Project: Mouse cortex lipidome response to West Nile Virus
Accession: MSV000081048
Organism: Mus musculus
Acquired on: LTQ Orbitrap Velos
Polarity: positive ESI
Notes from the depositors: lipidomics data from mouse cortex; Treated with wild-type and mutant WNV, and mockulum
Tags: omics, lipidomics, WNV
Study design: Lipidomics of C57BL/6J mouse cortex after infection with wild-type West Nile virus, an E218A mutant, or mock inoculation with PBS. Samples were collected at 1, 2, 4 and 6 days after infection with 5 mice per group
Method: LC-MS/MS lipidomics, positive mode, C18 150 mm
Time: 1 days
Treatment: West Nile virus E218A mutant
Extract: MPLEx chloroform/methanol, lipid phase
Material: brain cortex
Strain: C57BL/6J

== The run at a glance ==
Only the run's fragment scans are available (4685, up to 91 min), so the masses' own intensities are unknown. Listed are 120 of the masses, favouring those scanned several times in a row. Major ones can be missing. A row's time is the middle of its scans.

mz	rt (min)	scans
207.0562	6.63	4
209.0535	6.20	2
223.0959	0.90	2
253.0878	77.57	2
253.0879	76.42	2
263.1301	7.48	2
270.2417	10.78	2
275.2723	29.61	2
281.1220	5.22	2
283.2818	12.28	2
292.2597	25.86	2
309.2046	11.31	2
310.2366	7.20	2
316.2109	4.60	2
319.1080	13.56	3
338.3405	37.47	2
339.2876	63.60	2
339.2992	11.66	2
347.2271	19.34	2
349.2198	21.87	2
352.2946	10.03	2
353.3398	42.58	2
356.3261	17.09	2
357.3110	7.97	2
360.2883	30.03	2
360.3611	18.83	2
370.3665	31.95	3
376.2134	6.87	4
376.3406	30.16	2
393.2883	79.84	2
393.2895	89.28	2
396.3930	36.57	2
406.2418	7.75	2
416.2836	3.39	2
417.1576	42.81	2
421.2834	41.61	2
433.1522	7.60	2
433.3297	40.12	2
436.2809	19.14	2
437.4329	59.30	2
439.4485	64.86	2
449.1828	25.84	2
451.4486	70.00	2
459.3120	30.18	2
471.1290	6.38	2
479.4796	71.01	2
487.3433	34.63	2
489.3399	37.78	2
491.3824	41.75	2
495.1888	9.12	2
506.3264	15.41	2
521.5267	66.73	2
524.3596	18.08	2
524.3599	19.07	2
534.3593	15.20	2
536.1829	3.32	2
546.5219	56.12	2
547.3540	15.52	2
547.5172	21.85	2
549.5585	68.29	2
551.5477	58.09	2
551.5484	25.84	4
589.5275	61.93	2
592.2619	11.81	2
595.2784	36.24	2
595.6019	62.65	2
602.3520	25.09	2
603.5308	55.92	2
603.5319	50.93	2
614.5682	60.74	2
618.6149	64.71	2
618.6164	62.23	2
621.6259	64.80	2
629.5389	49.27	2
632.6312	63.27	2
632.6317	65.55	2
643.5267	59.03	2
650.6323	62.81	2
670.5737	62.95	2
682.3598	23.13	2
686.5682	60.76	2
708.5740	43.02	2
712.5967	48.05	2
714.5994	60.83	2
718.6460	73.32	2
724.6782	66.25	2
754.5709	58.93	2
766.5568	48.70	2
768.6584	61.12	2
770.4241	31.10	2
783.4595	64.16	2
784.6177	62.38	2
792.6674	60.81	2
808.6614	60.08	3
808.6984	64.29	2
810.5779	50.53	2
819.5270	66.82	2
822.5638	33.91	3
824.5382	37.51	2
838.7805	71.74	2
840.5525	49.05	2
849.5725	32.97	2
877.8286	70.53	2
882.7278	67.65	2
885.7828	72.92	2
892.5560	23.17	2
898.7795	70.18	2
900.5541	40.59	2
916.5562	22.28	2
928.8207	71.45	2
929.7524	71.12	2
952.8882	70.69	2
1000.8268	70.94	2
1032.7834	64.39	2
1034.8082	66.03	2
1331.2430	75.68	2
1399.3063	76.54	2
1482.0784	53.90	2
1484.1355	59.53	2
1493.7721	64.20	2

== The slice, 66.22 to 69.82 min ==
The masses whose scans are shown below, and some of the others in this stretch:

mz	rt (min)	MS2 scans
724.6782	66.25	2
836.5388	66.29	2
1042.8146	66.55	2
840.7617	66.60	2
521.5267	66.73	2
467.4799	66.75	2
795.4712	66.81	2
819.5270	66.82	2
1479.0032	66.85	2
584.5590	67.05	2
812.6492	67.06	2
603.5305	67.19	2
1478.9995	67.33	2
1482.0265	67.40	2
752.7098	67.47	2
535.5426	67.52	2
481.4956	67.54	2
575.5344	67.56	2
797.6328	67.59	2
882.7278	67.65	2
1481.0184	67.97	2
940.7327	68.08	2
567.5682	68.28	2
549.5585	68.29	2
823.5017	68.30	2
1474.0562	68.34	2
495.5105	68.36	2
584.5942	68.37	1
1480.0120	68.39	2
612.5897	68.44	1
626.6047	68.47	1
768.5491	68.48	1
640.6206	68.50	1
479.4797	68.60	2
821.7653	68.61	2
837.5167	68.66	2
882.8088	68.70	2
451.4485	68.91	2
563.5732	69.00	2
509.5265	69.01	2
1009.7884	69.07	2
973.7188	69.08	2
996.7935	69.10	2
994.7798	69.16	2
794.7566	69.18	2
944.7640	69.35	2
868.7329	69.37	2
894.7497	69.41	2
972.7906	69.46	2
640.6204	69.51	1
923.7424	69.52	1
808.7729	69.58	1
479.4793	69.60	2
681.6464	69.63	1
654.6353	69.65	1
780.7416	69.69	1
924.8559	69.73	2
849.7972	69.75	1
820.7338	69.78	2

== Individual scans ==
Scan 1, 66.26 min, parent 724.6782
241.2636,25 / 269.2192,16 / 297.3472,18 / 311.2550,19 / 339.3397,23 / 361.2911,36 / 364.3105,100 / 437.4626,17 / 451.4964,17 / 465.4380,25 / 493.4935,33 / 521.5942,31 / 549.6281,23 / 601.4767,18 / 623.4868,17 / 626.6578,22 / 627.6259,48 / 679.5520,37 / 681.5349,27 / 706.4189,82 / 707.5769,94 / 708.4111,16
Ion formula probably C45H90NO5+.

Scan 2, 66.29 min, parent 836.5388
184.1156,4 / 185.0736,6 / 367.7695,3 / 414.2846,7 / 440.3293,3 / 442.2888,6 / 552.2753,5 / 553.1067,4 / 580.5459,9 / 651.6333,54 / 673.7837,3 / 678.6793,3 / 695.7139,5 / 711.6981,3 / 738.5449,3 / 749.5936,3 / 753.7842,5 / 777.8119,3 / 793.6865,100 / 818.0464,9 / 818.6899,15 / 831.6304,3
The ion is C46H79NO10P+. This scan alone may not settle the call.

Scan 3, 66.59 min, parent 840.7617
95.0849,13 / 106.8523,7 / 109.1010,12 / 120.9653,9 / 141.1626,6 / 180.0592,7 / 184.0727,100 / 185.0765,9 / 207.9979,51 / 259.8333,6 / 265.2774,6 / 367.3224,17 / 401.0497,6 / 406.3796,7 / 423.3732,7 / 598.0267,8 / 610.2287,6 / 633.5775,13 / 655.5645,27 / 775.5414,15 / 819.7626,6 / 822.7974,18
By mass alone: 109.1010 C8H13+, 95.0849 C7H11+.

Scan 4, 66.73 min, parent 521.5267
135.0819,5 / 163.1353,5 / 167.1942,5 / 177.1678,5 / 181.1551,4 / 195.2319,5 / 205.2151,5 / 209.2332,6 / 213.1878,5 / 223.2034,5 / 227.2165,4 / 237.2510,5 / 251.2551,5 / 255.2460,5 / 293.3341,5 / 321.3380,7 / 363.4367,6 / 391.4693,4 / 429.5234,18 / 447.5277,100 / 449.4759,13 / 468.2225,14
Likely inorganic or metal-containing ion. This scan alone may not settle the call. (p = 0.76)

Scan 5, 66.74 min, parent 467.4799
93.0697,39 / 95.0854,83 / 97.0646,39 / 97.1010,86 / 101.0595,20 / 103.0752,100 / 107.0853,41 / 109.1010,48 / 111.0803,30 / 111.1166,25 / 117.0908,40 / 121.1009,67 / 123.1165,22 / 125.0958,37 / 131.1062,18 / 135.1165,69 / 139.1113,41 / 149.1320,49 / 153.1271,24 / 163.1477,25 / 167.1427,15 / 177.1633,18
Ion formula probably C31H63O2+. (p = 0.76). Class: Fatty Acyls.
Peak assignments:
- 93.0697: C7H9+
- 95.0854: C7H11+
- 97.0646: C6H9O+
- 97.1010: C7H13+
- 101.0595: C5H9O2+
- 103.0752: C5H11O2+
- 107.0853: C8H11+
- 109.1010: C8H13+
- 111.0803: C7H11O+
- 111.1166: C8H15+
- 117.0908: C6H13O2+
- 121.1009: C9H13+
- 123.1165: C9H15+
- 125.0958: C8H13O+
- 131.1062: C7H15O2+
- 135.1165: C10H15+
- 139.1113: C9H15O+
- 149.1320: C11H17+
- 153.1271: C10H17O+
- 163.1477: C12H19+
- 167.1427: C11H19O+
- 177.1633: C13H21+

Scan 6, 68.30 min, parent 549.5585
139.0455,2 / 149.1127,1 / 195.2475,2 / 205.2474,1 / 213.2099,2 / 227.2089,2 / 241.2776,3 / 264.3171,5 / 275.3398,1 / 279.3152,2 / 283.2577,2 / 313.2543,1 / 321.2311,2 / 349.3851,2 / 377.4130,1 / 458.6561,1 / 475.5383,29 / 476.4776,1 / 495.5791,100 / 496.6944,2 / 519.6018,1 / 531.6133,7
Ion formula probably C37H73O2+. This scan alone may not settle the call. Some main peaks are unassigned, so the spectrum may be mixed.

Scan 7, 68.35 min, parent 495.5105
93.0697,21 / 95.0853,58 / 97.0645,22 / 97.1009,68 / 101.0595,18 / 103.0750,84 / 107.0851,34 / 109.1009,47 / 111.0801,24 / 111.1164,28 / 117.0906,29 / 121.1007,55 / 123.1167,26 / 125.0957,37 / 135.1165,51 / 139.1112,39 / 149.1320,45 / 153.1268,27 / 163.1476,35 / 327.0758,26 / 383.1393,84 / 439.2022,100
Ion formula probably C33H67O2+. (p = 0.59).
Peak assignments:
- 93.0697: C7H9+
- 95.0853: C7H11+
- 97.0645: C6H9O+
- 97.1009: C7H13+
- 101.0595: C5H9O2+
- 103.0750: C5H11O2+
- 107.0851: C8H11+
- 109.1009: C8H13+
- 111.0801: C7H11O+
- 111.1164: C8H15+
- 117.0906: C6H13O2+
- 121.1007: C9H13+
- 123.1167: C9H15+
- 125.0957: C8H13O+
- 135.1165: C10H15+
- 139.1112: C9H15O+
- 149.1320: C11H17+
- 153.1268: C10H17O+
- 163.1476: C12H19+

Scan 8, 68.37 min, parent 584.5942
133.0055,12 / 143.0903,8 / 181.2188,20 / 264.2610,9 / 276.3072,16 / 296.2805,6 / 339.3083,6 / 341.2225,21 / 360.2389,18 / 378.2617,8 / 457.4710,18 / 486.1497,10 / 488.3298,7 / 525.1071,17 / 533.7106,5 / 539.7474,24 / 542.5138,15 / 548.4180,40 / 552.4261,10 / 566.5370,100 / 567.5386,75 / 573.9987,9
Ion formula probably C37H78NO3+. Another ion of the same compound would help confirm this.

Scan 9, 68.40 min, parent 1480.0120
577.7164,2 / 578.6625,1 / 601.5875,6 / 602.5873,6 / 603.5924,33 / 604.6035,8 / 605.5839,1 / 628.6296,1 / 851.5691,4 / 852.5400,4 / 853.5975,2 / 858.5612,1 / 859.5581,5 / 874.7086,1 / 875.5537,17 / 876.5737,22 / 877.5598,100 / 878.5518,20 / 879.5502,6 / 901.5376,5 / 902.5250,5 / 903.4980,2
Ion formula probably C81H150NaO17P2+. This scan alone may not settle the call. Some main peaks are unassigned, so the spectrum may be mixed.

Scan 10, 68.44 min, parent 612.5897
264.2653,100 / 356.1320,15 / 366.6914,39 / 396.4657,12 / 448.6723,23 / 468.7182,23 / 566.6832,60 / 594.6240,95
Ion formula probably C38H78NO4+.

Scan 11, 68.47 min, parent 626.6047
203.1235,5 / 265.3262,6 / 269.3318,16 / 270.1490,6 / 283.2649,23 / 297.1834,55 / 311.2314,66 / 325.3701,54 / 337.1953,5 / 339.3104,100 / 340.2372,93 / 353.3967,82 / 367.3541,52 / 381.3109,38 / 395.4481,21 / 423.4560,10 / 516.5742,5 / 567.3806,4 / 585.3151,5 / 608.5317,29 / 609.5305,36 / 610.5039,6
Ion formula probably C39H80NO4+. This scan alone may not settle the call.

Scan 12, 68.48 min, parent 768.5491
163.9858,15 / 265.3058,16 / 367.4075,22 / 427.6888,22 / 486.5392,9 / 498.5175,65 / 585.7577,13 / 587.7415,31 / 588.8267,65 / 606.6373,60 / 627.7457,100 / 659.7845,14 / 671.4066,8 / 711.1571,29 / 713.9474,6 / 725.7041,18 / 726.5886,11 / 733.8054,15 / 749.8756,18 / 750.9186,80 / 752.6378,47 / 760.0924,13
The ion is C43H79NO8P+. This scan alone may not settle the call.

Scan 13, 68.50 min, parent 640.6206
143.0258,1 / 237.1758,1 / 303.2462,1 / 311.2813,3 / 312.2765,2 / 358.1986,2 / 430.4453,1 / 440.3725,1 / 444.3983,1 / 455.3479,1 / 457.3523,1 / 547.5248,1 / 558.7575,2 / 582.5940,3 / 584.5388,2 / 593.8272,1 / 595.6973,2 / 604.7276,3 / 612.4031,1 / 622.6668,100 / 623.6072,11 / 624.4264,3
The ion is C40H82NO4+. This scan alone may not settle the call. Some main peaks are unassigned, so the spectrum may be mixed.

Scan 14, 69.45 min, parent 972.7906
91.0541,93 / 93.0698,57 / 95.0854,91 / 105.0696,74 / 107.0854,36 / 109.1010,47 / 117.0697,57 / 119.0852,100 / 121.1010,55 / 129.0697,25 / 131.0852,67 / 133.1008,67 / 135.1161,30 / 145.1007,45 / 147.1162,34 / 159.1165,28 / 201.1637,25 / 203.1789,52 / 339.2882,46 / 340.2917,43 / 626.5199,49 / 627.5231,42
The ion is C63H106NO6+. (p = 1.00).
Peak assignments:
- 91.0541: C7H7+
- 93.0698: C7H9+
- 95.0854: C7H11+
- 105.0696: C8H9+
- 107.0854: C8H11+
- 109.1010: C8H13+
- 117.0697: C9H9+
- 119.0852: C9H11+
- 121.1010: C9H13+
- 129.0697: C10H9+
- 131.0852: C10H11+
- 133.1008: C10H13+
- 135.1161: C10H15+
- 145.1007: C11H13+
- 147.1162: C11H15+
- 159.1165: C12H15+
- 201.1637: C15H21+
- 203.1789: C15H23+
- 339.2882: C21H39O3+
- 627.5231: C40H69NO4+•

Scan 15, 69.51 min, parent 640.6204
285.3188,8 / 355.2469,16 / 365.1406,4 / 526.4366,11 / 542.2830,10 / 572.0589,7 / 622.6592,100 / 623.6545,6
Ion formula probably C40H82NO4+. This scan alone may not settle the call. Some main peaks are unassigned, so the spectrum may be mixed.

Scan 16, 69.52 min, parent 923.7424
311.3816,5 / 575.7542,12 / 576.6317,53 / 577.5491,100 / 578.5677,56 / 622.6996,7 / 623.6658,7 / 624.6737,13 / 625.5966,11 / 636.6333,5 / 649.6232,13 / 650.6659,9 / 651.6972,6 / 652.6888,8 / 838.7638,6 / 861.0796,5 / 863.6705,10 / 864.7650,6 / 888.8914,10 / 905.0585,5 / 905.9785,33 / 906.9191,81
Ion formula probably C57H104KO6+. This scan alone may not settle the call.

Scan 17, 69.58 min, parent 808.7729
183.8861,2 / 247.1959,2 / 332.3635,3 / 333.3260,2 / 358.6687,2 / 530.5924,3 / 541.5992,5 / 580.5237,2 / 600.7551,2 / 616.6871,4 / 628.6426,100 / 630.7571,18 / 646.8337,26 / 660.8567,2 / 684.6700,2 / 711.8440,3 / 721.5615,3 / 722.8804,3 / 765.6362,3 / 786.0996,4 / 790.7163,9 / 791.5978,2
Ion formula probably C51H102NO5+. This scan alone may not settle the call.

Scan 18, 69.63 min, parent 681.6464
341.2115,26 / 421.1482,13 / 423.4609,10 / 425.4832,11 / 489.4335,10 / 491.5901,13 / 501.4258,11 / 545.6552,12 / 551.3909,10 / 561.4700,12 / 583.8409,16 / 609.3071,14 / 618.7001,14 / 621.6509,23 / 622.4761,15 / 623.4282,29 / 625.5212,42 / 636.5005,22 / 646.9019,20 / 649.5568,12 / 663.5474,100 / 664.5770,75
Ion formula probably C42H85N2O4+. This scan alone may not settle the call.

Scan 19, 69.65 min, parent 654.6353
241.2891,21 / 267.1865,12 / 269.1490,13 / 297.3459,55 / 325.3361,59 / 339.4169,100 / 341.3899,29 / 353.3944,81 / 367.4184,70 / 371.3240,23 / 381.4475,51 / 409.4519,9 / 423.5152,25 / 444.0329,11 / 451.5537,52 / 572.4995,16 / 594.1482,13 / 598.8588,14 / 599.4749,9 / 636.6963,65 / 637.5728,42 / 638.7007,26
Ion formula probably C41H84NO4+. This scan alone may not settle the call.

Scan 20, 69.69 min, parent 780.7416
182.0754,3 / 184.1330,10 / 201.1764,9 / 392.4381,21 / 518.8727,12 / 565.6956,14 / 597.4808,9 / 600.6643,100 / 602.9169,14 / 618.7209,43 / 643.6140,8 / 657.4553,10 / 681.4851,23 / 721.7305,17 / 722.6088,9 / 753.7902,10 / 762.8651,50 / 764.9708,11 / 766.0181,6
Ion formula probably C49H98NO5+.

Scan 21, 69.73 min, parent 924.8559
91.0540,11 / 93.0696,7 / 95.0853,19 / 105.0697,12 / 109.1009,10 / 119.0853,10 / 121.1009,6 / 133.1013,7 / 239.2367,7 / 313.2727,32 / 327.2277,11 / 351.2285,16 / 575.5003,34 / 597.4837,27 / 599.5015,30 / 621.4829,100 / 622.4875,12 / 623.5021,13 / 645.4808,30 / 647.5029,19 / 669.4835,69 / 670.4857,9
By mass alone: 133.1013 C10H13+, 121.1009 C9H13+, 119.0853 C9H11+, 109.1009 C8H13+, 105.0697 C8H9+, 95.0853 C7H11+, 93.0696 C7H9+, 91.0540 C7H7+.

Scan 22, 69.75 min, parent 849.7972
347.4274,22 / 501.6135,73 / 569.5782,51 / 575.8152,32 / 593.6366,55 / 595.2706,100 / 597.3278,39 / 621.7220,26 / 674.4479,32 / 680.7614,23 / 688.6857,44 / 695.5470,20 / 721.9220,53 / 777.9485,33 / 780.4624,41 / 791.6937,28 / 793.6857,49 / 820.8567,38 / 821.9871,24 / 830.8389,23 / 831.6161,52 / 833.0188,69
Ion formula probably C53H105N2O5+. This scan alone may not settle the call.

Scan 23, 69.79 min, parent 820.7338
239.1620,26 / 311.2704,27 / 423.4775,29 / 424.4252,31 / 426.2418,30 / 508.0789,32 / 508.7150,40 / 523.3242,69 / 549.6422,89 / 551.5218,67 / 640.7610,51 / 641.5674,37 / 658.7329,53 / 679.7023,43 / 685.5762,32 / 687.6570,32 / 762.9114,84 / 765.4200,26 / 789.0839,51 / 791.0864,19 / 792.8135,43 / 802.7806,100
The ion is C51H98NO6+. This scan alone may not settle the call.

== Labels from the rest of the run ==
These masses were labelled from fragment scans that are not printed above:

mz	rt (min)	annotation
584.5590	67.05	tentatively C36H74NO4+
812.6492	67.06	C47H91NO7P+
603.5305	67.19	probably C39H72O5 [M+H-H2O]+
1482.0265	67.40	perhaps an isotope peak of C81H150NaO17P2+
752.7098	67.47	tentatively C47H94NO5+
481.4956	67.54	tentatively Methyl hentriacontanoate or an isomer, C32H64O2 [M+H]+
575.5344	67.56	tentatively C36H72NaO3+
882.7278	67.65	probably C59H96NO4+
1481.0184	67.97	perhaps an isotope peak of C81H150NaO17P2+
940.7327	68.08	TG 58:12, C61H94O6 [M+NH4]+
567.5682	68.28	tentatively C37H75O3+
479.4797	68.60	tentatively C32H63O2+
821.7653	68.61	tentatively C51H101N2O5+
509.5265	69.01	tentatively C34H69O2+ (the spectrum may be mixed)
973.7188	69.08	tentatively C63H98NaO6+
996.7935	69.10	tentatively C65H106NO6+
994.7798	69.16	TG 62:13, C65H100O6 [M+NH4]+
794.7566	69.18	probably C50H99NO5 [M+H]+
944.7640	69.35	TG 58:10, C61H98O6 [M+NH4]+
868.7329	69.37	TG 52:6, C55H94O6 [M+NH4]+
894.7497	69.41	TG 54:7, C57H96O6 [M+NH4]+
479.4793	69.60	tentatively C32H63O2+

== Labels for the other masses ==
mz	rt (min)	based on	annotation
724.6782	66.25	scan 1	tentatively C45H90NO5+
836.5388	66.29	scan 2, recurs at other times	probably C46H79NO10P+ (perhaps background, or a peak's tail)
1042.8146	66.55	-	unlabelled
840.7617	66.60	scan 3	unlabelled
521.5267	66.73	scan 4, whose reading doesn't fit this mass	unlabelled
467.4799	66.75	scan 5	tentatively C31H63O2+
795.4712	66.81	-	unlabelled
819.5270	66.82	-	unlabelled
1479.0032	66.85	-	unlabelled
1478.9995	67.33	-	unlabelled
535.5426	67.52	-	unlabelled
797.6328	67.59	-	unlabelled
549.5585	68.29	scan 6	tentatively C37H73O2+ (the spectrum may be mixed)
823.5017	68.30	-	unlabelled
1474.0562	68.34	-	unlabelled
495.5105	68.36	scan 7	tentatively C33H67O2+
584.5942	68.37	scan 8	tentatively C37H78NO3+
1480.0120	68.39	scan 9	tentatively C81H150NaO17P2+ (the spectrum may be mixed)
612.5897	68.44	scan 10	tentatively C38H78NO4+
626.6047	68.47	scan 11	tentatively C39H80NO4+
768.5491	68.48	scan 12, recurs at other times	probably C43H79NO8P+ (perhaps background, or a peak's tail)
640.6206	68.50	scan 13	probably C40H82NO4+ (the spectrum may be mixed)
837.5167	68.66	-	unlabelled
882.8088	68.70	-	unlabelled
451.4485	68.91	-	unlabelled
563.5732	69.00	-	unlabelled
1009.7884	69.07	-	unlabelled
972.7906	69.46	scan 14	C63H106NO6+
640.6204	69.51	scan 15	tentatively C40H82NO4+ (the spectrum may be mixed)
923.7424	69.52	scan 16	tentatively C57H104KO6+
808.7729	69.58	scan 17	tentatively C51H102NO5+
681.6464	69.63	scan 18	tentatively C42H85N2O4+
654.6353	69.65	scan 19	tentatively C41H84NO4+
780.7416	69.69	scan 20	tentatively C49H98NO5+
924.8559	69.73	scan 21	unlabelled
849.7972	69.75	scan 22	tentatively C53H105N2O5+
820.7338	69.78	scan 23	probably C51H98NO6+